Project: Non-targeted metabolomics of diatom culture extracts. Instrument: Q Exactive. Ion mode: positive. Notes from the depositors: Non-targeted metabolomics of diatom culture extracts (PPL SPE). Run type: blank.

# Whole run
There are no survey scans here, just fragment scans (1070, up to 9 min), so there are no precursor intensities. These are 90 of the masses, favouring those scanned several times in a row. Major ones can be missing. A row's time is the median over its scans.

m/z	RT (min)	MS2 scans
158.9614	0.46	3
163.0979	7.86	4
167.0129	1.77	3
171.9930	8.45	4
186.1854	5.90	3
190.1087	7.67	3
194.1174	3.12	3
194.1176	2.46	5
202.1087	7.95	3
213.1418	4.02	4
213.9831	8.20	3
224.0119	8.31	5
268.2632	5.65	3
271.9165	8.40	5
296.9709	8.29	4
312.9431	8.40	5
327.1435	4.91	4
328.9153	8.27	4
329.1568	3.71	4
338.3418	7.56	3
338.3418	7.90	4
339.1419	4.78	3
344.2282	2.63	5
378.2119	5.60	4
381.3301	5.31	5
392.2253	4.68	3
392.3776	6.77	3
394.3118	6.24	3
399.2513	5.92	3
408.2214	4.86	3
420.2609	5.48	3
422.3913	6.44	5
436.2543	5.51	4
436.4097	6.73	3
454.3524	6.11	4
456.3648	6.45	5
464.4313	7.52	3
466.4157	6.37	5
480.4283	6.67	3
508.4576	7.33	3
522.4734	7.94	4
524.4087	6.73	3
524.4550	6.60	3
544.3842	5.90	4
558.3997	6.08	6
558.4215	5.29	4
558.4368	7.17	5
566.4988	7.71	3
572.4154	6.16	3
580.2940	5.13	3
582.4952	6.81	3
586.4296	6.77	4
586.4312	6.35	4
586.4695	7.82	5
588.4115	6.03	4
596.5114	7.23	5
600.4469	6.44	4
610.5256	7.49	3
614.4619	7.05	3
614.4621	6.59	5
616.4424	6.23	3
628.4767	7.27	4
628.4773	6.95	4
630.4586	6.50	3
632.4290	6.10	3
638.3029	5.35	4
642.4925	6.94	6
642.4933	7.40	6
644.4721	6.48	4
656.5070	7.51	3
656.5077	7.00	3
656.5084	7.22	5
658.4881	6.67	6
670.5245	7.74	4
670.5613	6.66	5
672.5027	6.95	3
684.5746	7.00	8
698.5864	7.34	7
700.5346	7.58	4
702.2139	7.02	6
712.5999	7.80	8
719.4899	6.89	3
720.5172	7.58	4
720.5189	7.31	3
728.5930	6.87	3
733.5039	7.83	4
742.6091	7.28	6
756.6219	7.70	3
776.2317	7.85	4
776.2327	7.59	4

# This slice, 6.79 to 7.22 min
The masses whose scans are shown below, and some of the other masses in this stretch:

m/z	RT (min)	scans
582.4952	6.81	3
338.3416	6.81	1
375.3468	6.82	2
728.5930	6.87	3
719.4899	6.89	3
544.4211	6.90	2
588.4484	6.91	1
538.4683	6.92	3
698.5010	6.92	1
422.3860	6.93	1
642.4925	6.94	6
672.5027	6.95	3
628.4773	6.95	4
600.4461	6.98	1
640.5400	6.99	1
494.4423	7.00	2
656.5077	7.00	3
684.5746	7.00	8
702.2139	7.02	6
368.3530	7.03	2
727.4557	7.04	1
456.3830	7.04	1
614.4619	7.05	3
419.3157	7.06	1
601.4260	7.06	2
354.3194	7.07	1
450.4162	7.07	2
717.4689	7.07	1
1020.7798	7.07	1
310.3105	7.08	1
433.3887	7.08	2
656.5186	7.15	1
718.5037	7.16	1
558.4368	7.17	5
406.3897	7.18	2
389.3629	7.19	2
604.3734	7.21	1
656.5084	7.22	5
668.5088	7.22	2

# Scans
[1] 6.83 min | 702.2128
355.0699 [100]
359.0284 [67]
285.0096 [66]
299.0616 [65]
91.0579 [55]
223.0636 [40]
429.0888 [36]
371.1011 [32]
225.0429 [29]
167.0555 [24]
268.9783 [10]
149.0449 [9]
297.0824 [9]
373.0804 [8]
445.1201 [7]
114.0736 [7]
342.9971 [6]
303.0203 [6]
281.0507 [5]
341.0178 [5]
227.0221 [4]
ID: Likely siloxane background ion.

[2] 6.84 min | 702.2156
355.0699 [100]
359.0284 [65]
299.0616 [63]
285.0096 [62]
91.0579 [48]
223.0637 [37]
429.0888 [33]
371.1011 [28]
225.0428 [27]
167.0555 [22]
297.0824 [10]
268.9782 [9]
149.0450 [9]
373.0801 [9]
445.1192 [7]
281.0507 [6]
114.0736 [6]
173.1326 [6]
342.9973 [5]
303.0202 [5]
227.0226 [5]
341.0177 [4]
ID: Likely siloxane background ion.

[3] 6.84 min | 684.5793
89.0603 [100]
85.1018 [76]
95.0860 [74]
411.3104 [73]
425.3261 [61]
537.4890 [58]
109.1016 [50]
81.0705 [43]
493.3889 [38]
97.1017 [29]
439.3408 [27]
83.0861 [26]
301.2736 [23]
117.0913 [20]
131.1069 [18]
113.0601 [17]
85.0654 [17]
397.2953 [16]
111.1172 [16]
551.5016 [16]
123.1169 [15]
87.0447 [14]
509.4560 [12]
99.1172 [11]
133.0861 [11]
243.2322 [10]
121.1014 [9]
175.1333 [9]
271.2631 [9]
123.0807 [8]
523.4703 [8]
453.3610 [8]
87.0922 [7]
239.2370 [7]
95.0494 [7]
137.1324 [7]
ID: Fragments with one fitting formula: 137.1324 C10H17+, 123.1169 C9H15+, 121.1014 C9H13+, 111.1172 C8H15+, 109.1016 C8H13+, 99.1172 C7H15+, 97.1017 C7H13+, 95.0860 C7H11+, 89.0603 C4H9O2+, 87.0922 C4H11N2+, 87.0447 C4H7O2+, 85.1018 C6H13+, 85.0654 C5H9O+, 83.0861 C6H11+, 81.0705 C6H9+. Often a marker: 89.0603 (polyethylene glycol unit); isomers are possible. No formula scored well. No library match.

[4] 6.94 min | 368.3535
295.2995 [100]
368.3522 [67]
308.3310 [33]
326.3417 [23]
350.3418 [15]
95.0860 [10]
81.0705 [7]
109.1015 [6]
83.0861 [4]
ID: Tentative composition C23H46NO2+.
Annotated peaks:
- 81.0705 C6H9+
- 83.0861 C6H11+
- 95.0860 C7H11+
- 109.1015 C8H13+
- 295.2995 C20H39O+ loss of C3H7NO
- 308.3310 C21H42N+ loss of C2H4O2
- 326.3417 C21H44NO+ loss of C2H2O
- 350.3418 C23H44NO+ loss of H2O
- 368.3522 precursor

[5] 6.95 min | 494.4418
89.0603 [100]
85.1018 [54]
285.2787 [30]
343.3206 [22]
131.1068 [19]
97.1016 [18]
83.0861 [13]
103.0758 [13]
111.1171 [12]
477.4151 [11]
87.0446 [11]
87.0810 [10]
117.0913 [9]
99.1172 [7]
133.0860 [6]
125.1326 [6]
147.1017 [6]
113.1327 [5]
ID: Tentatively CCCCCCCCCCCCCCOCC(C)OCC(C)OCC(C)OCCOCCO or a related isomer (C27H56O6, [M+NH4]+).
Annotated peaks:
- 83.0861 C6H11+
- 85.1018 C6H13+
- 87.0446 C4H7O2+
- 87.0810 C5H11O+
- 97.1016 C7H13+
- 99.1172 C7H15+
- 103.0758 C5H11O2+
- 111.1171 C8H15+
- 113.1327 C8H17+
- 117.0913 C6H13O2+
- 125.1326 C9H17+
- 131.1068 C7H15O2+
- 147.1017 C7H15O3+
- 477.4151 C27H57O6+ loss of NH3
Ranked candidates for C27H56O6 [M+NH4]+:
- CCCCCCCCCCCCCCOCC(C)OCC(C)OCC(C)OCCOCCO, p=0.25
- CCCCCCCCCCCCCCOCCOCCOCC(C)OCCOCCOCC (in silico), p=0.04
- other, p=0.71

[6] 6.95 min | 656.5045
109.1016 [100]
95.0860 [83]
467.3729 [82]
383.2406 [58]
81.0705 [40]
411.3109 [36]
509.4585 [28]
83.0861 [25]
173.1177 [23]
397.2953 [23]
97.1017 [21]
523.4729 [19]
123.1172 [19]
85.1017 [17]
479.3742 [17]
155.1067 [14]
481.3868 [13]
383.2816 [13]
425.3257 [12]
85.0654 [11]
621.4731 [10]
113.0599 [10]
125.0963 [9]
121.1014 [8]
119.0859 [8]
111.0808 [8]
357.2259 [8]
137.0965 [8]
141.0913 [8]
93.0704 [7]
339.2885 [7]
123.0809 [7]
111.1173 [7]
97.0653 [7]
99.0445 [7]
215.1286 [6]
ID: Fragments with one fitting formula: 123.1172 C9H15+, 123.0809 C8H11O+, 121.1014 C9H13+, 119.0859 C9H11+, 111.1173 C8H15+, 109.1016 C8H13+, 99.0445 C5H7O2+, 97.1017 C7H13+, 97.0653 C6H9O+, 95.0860 C7H11+, 93.0704 C7H9+, 85.1017 C6H13+, 85.0654 C5H9O+, 83.0861 C6H11+, 81.0705 C6H9+. No formula scored well. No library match.

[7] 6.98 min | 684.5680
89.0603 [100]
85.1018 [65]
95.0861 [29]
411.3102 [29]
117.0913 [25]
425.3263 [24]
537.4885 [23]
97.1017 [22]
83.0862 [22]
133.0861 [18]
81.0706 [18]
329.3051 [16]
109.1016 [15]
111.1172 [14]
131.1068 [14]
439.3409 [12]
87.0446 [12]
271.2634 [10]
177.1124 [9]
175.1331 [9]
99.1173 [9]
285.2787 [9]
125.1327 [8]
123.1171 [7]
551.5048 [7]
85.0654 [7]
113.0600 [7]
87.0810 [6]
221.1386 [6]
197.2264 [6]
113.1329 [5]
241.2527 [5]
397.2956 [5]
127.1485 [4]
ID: Fragments with one fitting formula: 125.1327 C9H17+, 123.1171 C9H15+, 113.1329 C8H17+, 111.1172 C8H15+, 109.1016 C8H13+, 99.1173 C7H15+, 97.1017 C7H13+, 95.0861 C7H11+, 89.0603 C4H9O2+, 87.0810 C5H11O+, 87.0446 C4H7O2+, 85.1018 C6H13+, 85.0654 C5H9O+, 83.0862 C6H11+, 81.0706 C6H9+. Often a marker: 89.0603 (polyethylene glycol unit); isomers are possible. No formula scored well. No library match.

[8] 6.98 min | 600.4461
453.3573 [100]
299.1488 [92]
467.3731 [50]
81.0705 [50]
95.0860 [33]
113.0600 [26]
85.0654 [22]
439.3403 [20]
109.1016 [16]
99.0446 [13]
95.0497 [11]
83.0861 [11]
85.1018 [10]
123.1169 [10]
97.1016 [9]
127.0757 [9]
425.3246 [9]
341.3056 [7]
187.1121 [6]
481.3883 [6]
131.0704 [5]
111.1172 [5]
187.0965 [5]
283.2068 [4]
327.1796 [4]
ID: Formula candidates: C33H62NO8+ 0.64. Assuming C33H62NO8+: fragment formulas: 481.3883 C29H53O5+, 467.3731 C28H51O5+, 453.3573 C27H49O5+, 341.3056 C21H41O3+, 327.1796 C17H27O6+, 299.1488 C15H23O6+, 283.2068 C20H27O+, 187.1121 C13H15O+, 187.0965 C9H15O4+, 131.0704 C6H11O3+, 127.0757 C7H11O2+, 123.1169 C9H15+, 113.0600 C6H9O2+, 111.1172 C8H15+, 109.1016 C8H13+, 99.0446 C5H7O2+, 97.1016 C7H13+, 95.0860 C7H11+, 95.0497 C6H7O+, 85.1018 C6H13+, 85.0654 C5H9O+, 83.0861 C6H11+, 81.0705 C6H9+. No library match.

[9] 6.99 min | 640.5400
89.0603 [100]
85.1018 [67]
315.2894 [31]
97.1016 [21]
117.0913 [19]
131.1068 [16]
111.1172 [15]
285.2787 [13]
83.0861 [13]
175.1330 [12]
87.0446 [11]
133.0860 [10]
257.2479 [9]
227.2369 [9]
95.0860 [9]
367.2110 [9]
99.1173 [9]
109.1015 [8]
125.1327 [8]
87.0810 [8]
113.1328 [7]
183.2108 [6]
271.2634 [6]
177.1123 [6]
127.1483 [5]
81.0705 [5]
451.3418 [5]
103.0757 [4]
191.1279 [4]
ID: C34H74NO9+; most likely C34H70O9 as [M+NH4]+. No structure assigned. Likely class: Organooxygen compounds.
Annotated peaks:
- 81.0705 C6H9+
- 83.0861 C6H11+
- 85.1018 C6H13+
- 87.0446 C4H7O2+
- 87.0810 C5H11O+
- 95.0860 C7H11+
- 97.1016 C7H13+
- 99.1173 C7H15+
- 103.0757 C5H11O2+
- 109.1015 C8H13+
- 111.1172 C8H15+
- 113.1328 C8H17+
- 117.0913 C6H13O2+
- 125.1327 C9H17+
- 127.1483 C9H19+
- 131.1068 C7H15O2+
- 175.1330 C9H19O3+
- 183.2108 C13H27+
- 191.1279 C9H19O4+
- 227.2369 C15H31O+
- 257.2479 C16H33O2+
- 271.2634 C17H35O2+
- 285.2787 C18H37O2+
- 315.2894 C19H39O3+
Ranked candidates for C34H70O9 [M+NH4]+:
- CCCCCCCCCCCCOCC(C)OCC(C)OCC(C)OCC(C)OCC(C)OCC(C)OCCOCCO, p=0.10
- other, p=0.90

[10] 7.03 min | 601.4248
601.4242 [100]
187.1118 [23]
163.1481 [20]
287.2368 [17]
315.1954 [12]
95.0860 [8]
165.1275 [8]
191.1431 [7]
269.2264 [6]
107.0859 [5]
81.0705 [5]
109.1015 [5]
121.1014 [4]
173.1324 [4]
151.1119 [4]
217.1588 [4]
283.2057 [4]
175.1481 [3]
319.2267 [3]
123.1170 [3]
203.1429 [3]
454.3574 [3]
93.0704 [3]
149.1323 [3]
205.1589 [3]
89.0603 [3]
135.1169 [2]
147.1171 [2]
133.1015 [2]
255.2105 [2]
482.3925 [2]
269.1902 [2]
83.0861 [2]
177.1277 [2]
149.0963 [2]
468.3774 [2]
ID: Tentative composition C40H57O4+.
Annotated peaks:
- 81.0705 C6H9+
- 83.0861 C6H11+
- 93.0704 C7H9+
- 95.0860 C7H11+
- 107.0859 C8H11+
- 109.1015 C8H13+
- 121.1014 C9H13+
- 123.1170 C9H15+
- 133.1015 C10H13+
- 135.1169 C10H15+
- 147.1171 C11H15+
- 149.0963 C10H13O+
- 149.1323 C11H17+
- 151.1119 C10H15O+
- 163.1481 C12H19+
- 165.1275 C11H17O+
- 173.1324 C13H17+
- 175.1481 C13H19+
- 177.1277 C12H17O+
- 187.1118 C13H15O+
- 191.1431 C13H19O+
- 203.1429 C14H19O+
- 205.1589 C14H21O+
- 217.1588 C15H21O+
- 255.2105 C19H27+
- 269.1902 C19H25O+
- 269.2264 C20H29+
- 283.2057 C20H27O+
- 287.2368 C20H31O+
- 315.1954 C20H27O3+
- 319.2267 C20H31O3+
- 601.4242 precursor

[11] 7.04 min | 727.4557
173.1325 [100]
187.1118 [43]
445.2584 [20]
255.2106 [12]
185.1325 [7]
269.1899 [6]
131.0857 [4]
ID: Fragments with one fitting formula: 173.1325 C13H17+. Formula candidates: C46H63O7+ 0.41. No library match.

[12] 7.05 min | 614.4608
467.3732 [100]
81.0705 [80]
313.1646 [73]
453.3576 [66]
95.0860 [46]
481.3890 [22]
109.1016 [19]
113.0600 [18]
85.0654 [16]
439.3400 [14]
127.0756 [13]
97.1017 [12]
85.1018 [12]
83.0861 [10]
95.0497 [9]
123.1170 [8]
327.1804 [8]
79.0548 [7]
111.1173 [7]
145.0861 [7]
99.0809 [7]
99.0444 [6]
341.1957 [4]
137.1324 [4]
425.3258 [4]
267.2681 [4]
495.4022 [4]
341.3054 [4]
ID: Tentative composition C34H64NO8+.
Annotated peaks:
- 79.0548 C6H7+
- 81.0705 C6H9+
- 83.0861 C6H11+
- 85.0654 C5H9O+
- 85.1018 C6H13+
- 95.0497 C6H7O+
- 95.0860 C7H11+
- 97.1017 C7H13+
- 99.0444 C5H7O2+
- 99.0809 C6H11O+
- 109.1016 C8H13+
- 111.1173 C8H15+
- 113.0600 C6H9O2+
- 123.1170 C9H15+
- 127.0756 C7H11O2+
- 137.1324 C10H17+
- 145.0861 C7H13O3+
- 267.2681 C18H35O+
- 313.1646 C16H25O6+
- 327.1804 C17H27O6+
- 341.1957 C18H29O6+
- 341.3054 C21H41O3+
- 425.3258 C25H45O5+
- 453.3576 C27H49O5+
- 467.3732 C28H51O5+
- 481.3890 C29H53O5+

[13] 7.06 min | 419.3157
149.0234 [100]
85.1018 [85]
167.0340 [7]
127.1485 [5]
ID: Tentatively Diisononyl phthalate, CC(C)CCCCCCOC(=O)c1ccccc1C(=O)OCCCCCCC(C)C or a related isomer (C26H42O4, [M+H]+). Likely class: Benzene and substituted derivatives.
Annotated peaks:
- 85.1018 C6H13+
- 127.1485 C9H19+
- 149.0234 C8H5O3+
- 167.0340 C8H7O4+

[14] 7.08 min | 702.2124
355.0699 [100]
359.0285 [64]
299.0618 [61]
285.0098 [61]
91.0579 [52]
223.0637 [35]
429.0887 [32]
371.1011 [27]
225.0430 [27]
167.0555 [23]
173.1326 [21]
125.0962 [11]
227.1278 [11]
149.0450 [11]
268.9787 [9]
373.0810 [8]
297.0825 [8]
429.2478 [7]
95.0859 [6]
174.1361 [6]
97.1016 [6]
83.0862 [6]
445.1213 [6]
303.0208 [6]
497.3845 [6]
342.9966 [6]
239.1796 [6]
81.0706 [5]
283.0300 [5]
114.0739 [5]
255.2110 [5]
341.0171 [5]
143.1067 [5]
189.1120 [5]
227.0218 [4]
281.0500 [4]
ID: Likely siloxane background ion.

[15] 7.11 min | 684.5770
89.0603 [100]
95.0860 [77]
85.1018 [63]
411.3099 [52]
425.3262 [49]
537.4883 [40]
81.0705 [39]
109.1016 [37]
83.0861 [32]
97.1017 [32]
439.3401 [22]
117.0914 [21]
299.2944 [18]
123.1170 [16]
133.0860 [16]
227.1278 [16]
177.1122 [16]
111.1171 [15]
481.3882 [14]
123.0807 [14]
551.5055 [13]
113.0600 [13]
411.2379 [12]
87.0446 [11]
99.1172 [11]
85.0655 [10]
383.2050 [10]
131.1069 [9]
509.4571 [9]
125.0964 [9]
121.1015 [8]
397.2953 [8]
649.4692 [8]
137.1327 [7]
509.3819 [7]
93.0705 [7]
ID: Fragments with one fitting formula: 137.1327 C10H17+, 123.1170 C9H15+, 121.1015 C9H13+, 111.1171 C8H15+, 109.1016 C8H13+, 99.1172 C7H15+, 97.1017 C7H13+, 95.0860 C7H11+, 93.0705 C7H9+, 89.0603 C4H9O2+, 87.0446 C4H7O2+, 85.1018 C6H13+, 85.0655 C5H9O+, 83.0861 C6H11+, 81.0705 C6H9+. Often a marker: 89.0603 (polyethylene glycol unit); isomers are possible. No formula scored well. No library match.

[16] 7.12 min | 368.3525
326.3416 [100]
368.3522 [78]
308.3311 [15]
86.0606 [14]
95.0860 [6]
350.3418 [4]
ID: C23H46NO2+; most likely C23H45NO2 as [M+H]+. No structure assigned.
Annotated peaks:
- 86.0606 C4H8NO+
- 95.0860 C7H11+
- 308.3311 C21H42N+ loss of C2H4O2
- 326.3416 C21H44NO+ loss of C2H2O
- 350.3418 C23H44NO+ loss of H2O
- 368.3522 precursor

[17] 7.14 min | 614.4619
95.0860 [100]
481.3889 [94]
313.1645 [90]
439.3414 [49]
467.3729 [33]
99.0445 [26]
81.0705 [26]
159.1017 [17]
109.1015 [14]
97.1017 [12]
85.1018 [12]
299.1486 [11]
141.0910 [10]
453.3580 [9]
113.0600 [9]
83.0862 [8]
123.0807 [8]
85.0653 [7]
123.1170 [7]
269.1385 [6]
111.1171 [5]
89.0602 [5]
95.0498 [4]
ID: Tentative composition C34H64NO8+.
Annotated peaks:
- 81.0705 C6H9+
- 83.0862 C6H11+
- 85.0653 C5H9O+
- 85.1018 C6H13+
- 95.0498 C6H7O+
- 95.0860 C7H11+
- 97.1017 C7H13+
- 99.0445 C5H7O2+
- 109.1015 C8H13+
- 111.1171 C8H15+
- 113.0600 C6H9O2+
- 123.0807 C8H11O+
- 123.1170 C9H15+
- 141.0910 C8H13O2+
- 159.1017 C8H15O3+
- 269.1385 C14H21O5+
- 299.1486 C15H23O6+
- 313.1645 C16H25O6+
- 439.3414 C26H47O5+
- 453.3580 C27H49O5+
- 467.3729 C28H51O5+
- 481.3889 C29H53O5+

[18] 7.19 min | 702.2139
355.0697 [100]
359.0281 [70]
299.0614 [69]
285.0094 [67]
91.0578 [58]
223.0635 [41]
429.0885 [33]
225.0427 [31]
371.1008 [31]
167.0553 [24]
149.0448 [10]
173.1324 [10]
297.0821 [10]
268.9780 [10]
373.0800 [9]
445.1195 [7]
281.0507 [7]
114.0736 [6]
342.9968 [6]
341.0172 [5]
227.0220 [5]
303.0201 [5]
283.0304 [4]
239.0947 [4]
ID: Likely siloxane background ion.

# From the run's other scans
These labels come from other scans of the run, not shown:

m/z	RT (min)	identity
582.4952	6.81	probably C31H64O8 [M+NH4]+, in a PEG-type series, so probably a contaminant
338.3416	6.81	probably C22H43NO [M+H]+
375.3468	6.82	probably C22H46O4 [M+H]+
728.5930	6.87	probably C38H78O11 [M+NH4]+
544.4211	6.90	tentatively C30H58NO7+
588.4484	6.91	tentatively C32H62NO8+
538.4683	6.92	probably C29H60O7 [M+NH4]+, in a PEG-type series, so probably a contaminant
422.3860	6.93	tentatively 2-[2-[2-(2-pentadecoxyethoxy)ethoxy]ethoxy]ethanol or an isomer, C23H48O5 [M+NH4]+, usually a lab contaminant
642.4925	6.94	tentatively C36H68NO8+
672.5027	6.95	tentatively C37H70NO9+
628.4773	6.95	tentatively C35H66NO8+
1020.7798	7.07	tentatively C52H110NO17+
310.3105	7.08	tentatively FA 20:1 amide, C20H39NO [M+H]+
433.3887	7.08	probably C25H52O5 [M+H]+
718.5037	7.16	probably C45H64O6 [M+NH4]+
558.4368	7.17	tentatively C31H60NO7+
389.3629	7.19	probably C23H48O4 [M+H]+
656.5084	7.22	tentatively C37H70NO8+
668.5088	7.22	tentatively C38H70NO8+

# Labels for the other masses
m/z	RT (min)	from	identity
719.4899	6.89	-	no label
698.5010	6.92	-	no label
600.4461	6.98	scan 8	no label
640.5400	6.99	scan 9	probably C34H70O9 [M+NH4]+
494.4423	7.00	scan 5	tentatively CCCCCCCCCCCCCCOCC(C)OCC(C)OCC(C)OCCOCCO or an isomer, C27H56O6 [M+NH4]+, usually a lab contaminant
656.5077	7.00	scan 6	no label
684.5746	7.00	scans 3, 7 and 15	no label
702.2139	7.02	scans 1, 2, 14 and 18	probably a siloxane background ion
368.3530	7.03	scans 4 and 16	probably C23H45NO2 [M+H]+
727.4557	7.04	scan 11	no label
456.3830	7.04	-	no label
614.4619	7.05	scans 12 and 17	tentatively C34H64NO8+
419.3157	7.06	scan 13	tentatively Diisononyl phthalate or an isomer, C26H42O4 [M+H]+, usually a lab contaminant
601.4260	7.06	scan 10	tentatively C40H57O4+
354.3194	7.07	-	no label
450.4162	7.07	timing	probably [M+NH4]+ of the molecule that gives 433.3887 (C25H52O5)
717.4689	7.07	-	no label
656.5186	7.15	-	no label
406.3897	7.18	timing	probably [M+NH4]+ of the molecule that gives 389.3629 (C23H48O4)
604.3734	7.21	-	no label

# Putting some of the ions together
- At 7.08 min, 2 masses probably come from one molecule, C25H52O5: 433.3887 [M+H]+ and 450.4162 [M+NH4]+.
- At 7.19 min, 2 masses probably come from one molecule, C23H48O4: 389.3629 [M+H]+ and 406.3897 [M+NH4]+.